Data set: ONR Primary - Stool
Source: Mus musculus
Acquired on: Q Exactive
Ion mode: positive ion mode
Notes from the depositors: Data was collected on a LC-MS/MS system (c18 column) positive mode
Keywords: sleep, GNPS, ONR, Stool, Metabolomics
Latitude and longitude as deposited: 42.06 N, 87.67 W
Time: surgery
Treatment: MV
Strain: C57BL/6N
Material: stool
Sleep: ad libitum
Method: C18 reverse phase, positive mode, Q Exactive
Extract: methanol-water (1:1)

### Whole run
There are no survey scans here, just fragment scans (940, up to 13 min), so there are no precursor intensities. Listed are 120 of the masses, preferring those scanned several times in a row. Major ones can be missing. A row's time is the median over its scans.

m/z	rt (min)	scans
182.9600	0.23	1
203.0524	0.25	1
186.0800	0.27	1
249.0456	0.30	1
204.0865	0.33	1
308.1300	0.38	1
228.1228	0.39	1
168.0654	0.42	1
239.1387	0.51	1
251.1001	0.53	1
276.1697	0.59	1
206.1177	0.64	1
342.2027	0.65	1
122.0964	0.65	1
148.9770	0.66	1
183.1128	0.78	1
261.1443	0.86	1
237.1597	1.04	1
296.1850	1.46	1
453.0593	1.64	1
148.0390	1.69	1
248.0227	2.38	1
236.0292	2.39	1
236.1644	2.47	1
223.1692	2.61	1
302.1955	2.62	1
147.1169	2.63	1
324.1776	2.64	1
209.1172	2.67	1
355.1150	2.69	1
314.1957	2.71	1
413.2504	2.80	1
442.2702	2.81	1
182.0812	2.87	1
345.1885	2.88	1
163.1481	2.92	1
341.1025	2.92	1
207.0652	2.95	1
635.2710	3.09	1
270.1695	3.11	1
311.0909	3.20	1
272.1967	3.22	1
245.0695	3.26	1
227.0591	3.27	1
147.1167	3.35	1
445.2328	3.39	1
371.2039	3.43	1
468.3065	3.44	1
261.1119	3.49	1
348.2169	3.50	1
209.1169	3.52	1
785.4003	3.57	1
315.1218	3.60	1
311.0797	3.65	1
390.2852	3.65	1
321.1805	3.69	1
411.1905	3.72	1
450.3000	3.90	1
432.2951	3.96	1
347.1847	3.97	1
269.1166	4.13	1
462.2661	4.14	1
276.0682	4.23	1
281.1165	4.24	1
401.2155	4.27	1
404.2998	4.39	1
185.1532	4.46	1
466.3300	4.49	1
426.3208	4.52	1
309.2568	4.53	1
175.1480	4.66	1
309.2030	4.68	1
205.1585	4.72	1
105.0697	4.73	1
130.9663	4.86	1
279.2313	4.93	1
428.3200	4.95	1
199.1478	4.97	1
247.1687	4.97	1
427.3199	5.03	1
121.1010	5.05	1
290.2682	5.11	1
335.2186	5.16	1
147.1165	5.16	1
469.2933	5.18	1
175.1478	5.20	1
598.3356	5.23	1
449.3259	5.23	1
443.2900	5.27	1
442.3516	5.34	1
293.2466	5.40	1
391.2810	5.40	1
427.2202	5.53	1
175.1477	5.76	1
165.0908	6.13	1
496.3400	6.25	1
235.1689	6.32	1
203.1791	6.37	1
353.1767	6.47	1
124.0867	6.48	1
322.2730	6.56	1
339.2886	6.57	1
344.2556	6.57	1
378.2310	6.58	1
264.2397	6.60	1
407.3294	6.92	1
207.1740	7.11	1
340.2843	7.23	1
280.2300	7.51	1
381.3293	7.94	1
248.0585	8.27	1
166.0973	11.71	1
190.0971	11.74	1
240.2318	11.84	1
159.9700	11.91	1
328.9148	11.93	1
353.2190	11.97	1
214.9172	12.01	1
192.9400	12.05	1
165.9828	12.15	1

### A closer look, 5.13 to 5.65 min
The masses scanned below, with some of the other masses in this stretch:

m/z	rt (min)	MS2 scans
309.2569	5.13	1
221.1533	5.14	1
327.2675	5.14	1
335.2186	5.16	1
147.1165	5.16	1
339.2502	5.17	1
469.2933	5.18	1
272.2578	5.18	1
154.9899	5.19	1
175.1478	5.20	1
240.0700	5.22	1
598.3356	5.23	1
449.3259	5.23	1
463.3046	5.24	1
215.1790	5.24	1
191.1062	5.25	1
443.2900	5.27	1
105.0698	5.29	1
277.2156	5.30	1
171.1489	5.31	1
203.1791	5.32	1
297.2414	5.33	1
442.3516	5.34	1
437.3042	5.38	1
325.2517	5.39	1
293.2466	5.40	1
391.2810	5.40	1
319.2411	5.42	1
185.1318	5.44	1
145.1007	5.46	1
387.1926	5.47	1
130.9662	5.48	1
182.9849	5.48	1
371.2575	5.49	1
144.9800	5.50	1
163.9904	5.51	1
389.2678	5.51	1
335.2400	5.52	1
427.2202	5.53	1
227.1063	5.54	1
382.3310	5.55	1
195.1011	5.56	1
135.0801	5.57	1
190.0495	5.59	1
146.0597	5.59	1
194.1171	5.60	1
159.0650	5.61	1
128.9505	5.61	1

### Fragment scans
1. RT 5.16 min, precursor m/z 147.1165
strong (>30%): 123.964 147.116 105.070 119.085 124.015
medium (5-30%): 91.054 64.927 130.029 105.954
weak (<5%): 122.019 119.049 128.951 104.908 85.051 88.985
Best ion formula, uncertain: C11H15+.

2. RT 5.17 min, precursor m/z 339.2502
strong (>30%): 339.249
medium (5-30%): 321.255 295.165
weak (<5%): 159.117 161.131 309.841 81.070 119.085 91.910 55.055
Composition C18H36NaO4+; not identified further. This scan alone may not settle the call.

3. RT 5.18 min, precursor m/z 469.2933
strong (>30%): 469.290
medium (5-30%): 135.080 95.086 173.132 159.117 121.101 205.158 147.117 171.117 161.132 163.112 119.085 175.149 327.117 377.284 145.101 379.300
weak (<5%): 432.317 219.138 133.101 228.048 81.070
By mass alone: 173.132 C13H17+, 171.117 C13H15+, 163.112 C11H15O+, 161.132 C12H17+, 159.117 C12H15+, 147.117 C11H15+, 145.101 C11H13+, 135.080 C9H11O+, 133.101 C10H13+, 121.101 C9H13+, 119.085 C9H11+, 95.086 C7H11+, 81.070 C6H9+. No confident formula. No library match.

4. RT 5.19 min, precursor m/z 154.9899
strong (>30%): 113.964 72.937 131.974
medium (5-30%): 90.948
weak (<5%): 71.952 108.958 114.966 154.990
Reads as inorganic or metal-containing ion.

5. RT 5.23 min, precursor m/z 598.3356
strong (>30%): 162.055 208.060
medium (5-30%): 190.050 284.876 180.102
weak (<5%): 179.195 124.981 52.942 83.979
Ranked ion formulas (unconfirmed): C34H48NO8+, score 0.44. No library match.

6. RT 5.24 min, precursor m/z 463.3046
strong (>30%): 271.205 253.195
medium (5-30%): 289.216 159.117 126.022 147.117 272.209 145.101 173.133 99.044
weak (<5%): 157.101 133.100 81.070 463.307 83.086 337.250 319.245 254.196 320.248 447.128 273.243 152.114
Ion C27H43O6+, likely [M+H]+ of C27H42O6; structure open.
Peaks: 463.307 = C27H43O6+ (precursor) | 289.216 = C19H29O2+ | 271.205 = C19H27O+ | 253.195 = C19H25+ | 173.133 = C13H17+ | 159.117 = C12H15+ | 157.101 = C12H13+ | 147.117 = C11H15+ | 145.101 = C11H13+ | 133.100 = C10H13+ | 99.044 = C5H7O2+

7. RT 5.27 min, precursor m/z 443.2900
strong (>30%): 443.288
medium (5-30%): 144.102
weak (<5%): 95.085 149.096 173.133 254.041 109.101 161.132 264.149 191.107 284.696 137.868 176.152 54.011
Best ion formula, uncertain: C26H39N2O4+.
Peaks: 443.288 = C26H39N2O4+ (precursor) | 264.149 = C19H20O+• | 191.107 = C12H15O2+ | 173.133 = C13H17+ | 161.132 = C12H17+ | 149.096 = C10H13O+ | 144.102 = C7H14NO2+ | 109.101 = C8H13+ | 95.085 = C7H11+

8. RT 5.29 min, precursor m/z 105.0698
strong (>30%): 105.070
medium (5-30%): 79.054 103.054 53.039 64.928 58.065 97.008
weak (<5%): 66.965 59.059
Composition C8H9+; not identified further. This scan alone may not settle the call.

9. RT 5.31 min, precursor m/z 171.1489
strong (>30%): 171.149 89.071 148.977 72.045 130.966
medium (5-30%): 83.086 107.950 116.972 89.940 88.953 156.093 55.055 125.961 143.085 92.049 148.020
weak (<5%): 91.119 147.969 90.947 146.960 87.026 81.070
[M+H]+ of C9H18N2O; best candidate, uncertain: 3-Cyclohexyl-1,1-dimethylurea, CN(C)C(=O)NC1CCCCC1.

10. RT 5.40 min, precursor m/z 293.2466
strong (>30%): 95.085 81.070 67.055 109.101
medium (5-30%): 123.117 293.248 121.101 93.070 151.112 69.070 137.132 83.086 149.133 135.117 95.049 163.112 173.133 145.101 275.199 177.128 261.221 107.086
Tentatively the lipid FA 18:3 methyl ester (C19H32O2, [M+H]+).
Peaks: 293.248 = C19H33O2+ (precursor) | 261.221 = C18H29O+ (loss of CH4O) | 177.128 = C12H17O+ | 163.112 = C11H15O+ | 151.112 = C10H15O+ | 149.133 = C11H17+ | 145.101 = C11H13+ | 137.132 = C10H17+ | 135.117 = C10H15+ | 123.117 = C9H15+ | 121.101 = C9H13+ | 109.101 = C8H13+ | 107.086 = C8H11+ | 95.085 = C7H11+ | 95.049 = C6H7O+ | 93.070 = C7H9+ | 83.086 = C6H11+ | 81.070 = C6H9+ | 69.070 = C5H9+ | 67.055 = C5H7+

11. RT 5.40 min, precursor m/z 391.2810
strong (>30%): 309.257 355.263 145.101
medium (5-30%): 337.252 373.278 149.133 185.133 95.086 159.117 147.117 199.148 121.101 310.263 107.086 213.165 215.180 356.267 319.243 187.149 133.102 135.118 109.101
Ion C24H39O4+, likely [M+H]+ of C24H38O4; structure open.
Peaks: 355.263 = C24H35O2+ (loss of 2 H2O) | 337.252 = C24H33O+ (loss of 3 H2O) | 319.243 = C24H31+ | 309.257 = C23H33+ | 215.180 = C16H23+ | 199.148 = C15H19+ | 159.117 = C12H15+ | 149.133 = C11H17+ | 147.117 = C11H15+ | 145.101 = C11H13+ | 135.118 = C10H15+ | 133.102 = C10H13+ | 121.101 = C9H13+ | 109.101 = C8H13+ | 107.086 = C8H11+ | 95.086 = C7H11+

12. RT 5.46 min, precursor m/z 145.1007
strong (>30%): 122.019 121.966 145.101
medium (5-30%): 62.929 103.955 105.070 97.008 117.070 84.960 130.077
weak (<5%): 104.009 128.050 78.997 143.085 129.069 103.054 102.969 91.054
Best ion formula, uncertain: C11H13+. Possibly formed in the source. Some main peaks are unassigned, so the spectrum may be mixed.

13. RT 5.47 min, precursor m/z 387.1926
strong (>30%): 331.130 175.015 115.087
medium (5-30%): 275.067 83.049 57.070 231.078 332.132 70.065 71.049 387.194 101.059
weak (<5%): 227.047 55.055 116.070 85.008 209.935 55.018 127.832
Best ion formula, uncertain: C21H27N2O5+. This scan alone may not settle the call.
Peaks: 387.194 = C21H27N2O5+ (precursor) | 331.130 = C17H19N2O5+ (loss of C4H8) | 275.067 = C13H11N2O5+ | 115.087 = C5H11N2O+ | 101.059 = C5H9O2+ | 83.049 = C5H7O+ | 71.049 = C4H7O+ | 70.065 = C4H8N+ | 57.070 = C4H9+

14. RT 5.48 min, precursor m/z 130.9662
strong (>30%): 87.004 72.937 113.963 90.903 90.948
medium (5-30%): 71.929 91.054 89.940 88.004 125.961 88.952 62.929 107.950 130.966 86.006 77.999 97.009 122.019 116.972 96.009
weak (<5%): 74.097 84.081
Reads as inorganic or metal-containing ion.

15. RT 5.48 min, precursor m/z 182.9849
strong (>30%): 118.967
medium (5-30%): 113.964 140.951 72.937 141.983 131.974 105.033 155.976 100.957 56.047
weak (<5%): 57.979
Reads as inorganic or metal-containing ion.

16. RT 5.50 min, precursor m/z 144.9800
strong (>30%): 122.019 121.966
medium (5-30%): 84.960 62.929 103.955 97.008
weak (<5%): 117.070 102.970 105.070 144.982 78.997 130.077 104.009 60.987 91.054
Reads as inorganic or metal-containing ion.

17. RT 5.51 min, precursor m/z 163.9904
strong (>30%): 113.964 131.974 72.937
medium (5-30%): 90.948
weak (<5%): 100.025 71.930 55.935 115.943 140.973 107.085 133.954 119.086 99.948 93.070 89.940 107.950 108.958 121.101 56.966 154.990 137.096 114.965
Reads as inorganic or metal-containing ion.

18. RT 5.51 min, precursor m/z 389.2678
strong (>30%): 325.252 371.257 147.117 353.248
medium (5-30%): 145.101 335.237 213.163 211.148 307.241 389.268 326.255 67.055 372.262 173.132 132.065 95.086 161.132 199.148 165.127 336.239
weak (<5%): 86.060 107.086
[M+H]+ of C24H36O4; best candidate, uncertain: 3,12-Diketocholanic acid, CC(CCC(=O)O)C1CCC2C3CCC4CC(=O)CCC4(C)C3CC(=O)C12C.
Chance of each structure for C24H36O4 [M+H]+: 3,12-Diketocholanic acid, CC(CCC(=O)O)C1CCC2C3CCC4CC(=O)CCC4(C)C3CC(=O)C12C (52%) | 3,7-Diketocholanic acid, CC(CCC(=O)O)C1CCC2C3C(=O)CC4CC(=O)CCC4(C)C3CCC12C (4%) | not listed (44%)
Peaks: 389.268 = C24H37O4+ (precursor) | 371.257 = C24H35O3+ (loss of H2O) | 353.248 = C24H33O2+ (loss of 2 H2O) | 335.237 = C24H31O+ (loss of 3 H2O) | 325.252 = C23H33O+ (loss of CH2O2 + H2O) | 307.241 = C23H31+ | 213.163 = C16H21+ | 211.148 = C16H19+ | 199.148 = C15H19+ | 173.132 = C13H17+ | 165.127 = C11H17O+ | 161.132 = C12H17+ | 147.117 = C11H15+ | 145.101 = C11H13+ | 107.086 = C8H11+ | 95.086 = C7H11+ | 67.055 = C5H7+

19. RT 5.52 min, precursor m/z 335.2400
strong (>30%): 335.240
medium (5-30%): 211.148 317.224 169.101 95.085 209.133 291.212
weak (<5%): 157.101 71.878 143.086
By mass alone: 95.085 C7H11+. No confident formula. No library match.

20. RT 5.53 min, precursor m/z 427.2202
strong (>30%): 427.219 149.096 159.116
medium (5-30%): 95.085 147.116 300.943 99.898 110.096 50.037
By mass alone: 159.116 C12H15+, 147.116 C11H15+, 110.096 C7H12N+, 95.085 C7H11+. No confident formula. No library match.

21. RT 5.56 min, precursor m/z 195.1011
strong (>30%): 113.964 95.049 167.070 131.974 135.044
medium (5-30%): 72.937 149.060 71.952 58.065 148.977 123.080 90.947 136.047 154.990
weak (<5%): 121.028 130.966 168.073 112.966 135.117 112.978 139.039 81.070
Ion C11H15O3+, likely [M+H]+ of C11H14O3; structure open.

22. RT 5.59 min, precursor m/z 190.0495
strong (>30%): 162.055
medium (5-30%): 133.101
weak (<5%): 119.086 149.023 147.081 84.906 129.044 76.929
[M+H]+ of C10H7NO3; best candidate, uncertain: Kynurenic acid, O=C(O)c1cc(=O)c2ccccc2[nH]1.
Chance of each structure for C10H7NO3 [M+H]+: Kynurenic acid, O=C(O)c1cc(=O)c2ccccc2[nH]1 (55%) | not listed (45%)
Peaks: 162.055 = C9H8NO2+ (loss of CO)

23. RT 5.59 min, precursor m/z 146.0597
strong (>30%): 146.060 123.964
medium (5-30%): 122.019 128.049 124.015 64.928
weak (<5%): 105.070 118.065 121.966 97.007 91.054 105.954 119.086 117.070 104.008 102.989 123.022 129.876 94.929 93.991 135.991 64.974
Composition C9H8NO+; not identified further.

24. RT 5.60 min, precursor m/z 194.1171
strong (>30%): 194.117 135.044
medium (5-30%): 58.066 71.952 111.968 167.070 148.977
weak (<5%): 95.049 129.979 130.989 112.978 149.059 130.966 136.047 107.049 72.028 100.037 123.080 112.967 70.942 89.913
Ion C11H16NO2+, likely [M]+ of C11H16NO2; structure open.
Chance of each structure for C11H16NO2 [M]+: (4-carboxyphenyl)methyl-trimethylazanium, C[N+](C)(C)Cc1ccc(C(=O)O)cc1 (48%) | (3-carboxyphenyl)methyl-trimethylazanium, C[N+](C)(C)Cc1cccc(C(=O)O)c1 (3%) | not listed (49%)
Peaks: 194.117 = C11H16NO2+ (precursor) | 135.044 = C8H7O2+ (loss of C3H9N) | 95.049 = C6H7O+ (loss of C5H9NO) | 58.066 = C3H8N+

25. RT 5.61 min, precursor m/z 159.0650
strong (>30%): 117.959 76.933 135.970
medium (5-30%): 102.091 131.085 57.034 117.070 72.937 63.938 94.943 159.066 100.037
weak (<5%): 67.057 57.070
Reads as inorganic or metal-containing ion. This scan alone may not settle the call.

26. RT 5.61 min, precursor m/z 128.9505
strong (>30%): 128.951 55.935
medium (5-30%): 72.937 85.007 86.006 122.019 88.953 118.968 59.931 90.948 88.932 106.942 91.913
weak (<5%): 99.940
Reads as inorganic or metal-containing ion.

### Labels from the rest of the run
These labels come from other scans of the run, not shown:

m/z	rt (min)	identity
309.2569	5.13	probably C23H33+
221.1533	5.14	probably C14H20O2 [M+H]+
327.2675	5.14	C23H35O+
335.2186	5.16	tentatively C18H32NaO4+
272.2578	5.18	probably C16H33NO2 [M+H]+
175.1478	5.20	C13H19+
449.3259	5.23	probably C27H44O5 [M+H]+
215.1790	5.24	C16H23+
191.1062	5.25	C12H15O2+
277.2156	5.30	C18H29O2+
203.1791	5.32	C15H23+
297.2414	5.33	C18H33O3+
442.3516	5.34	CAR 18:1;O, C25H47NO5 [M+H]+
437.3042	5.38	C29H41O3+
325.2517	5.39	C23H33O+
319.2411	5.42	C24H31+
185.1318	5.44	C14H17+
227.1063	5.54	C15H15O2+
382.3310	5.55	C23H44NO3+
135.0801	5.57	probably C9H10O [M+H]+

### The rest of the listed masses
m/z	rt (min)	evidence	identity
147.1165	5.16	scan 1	tentatively C11H15+
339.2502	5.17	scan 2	probably C18H36NaO4+
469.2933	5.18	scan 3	unknown
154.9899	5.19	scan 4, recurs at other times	probably an inorganic or metal-containing ion (perhaps background, or a peak's tail)
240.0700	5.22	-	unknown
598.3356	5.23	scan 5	unknown
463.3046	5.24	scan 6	probably C27H42O6 [M+H]+
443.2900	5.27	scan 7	tentatively C26H39N2O4+
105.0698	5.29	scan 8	probably C8H9+
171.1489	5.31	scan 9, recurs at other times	tentatively 3-Cyclohexyl-1,1-dimethylurea, C9H18N2O [M+H]+ (perhaps background, or a peak's tail)
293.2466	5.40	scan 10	tentatively FA 18:3 methyl ester, C19H32O2 [M+H]+
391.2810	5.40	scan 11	probably C24H38O4 [M+H]+
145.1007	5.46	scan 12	tentatively C11H13+ (the spectrum may be mixed)
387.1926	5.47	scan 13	tentatively C21H27N2O5+
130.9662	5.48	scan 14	probably an inorganic or metal-containing ion
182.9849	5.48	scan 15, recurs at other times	probably an inorganic or metal-containing ion (perhaps background, or a peak's tail)
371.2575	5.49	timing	probably [M+H-H2O]+ of the molecule that gives 389.2678 (tentatively 3,12-Diketocholanic acid)
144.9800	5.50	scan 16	probably an inorganic or metal-containing ion
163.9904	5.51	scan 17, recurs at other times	probably an inorganic or metal-containing ion (perhaps background, or a peak's tail)
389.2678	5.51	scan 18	tentatively 3,12-Diketocholanic acid, C24H36O4 [M+H]+
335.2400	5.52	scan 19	unknown
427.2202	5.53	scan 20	unknown
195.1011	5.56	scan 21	probably C11H14O3 [M+H]+
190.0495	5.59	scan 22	tentatively Kynurenic acid, C10H7NO3 [M+H]+
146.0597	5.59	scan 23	probably C9H8NO+
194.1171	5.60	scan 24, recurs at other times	probably C11H16NO2 [M]+ (perhaps background, or a peak's tail)
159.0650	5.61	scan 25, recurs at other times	probably an inorganic or metal-containing ion (perhaps background, or a peak's tail)
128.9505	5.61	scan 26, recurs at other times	probably an inorganic or metal-containing ion (perhaps background, or a peak's tail)

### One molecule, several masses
- At 5.51 min, 2 masses probably come from one molecule, tentatively 3,12-Diketocholanic acid (C24H36O4): 389.2678 [M+H]+ and 371.2575 [M+H-H2O]+.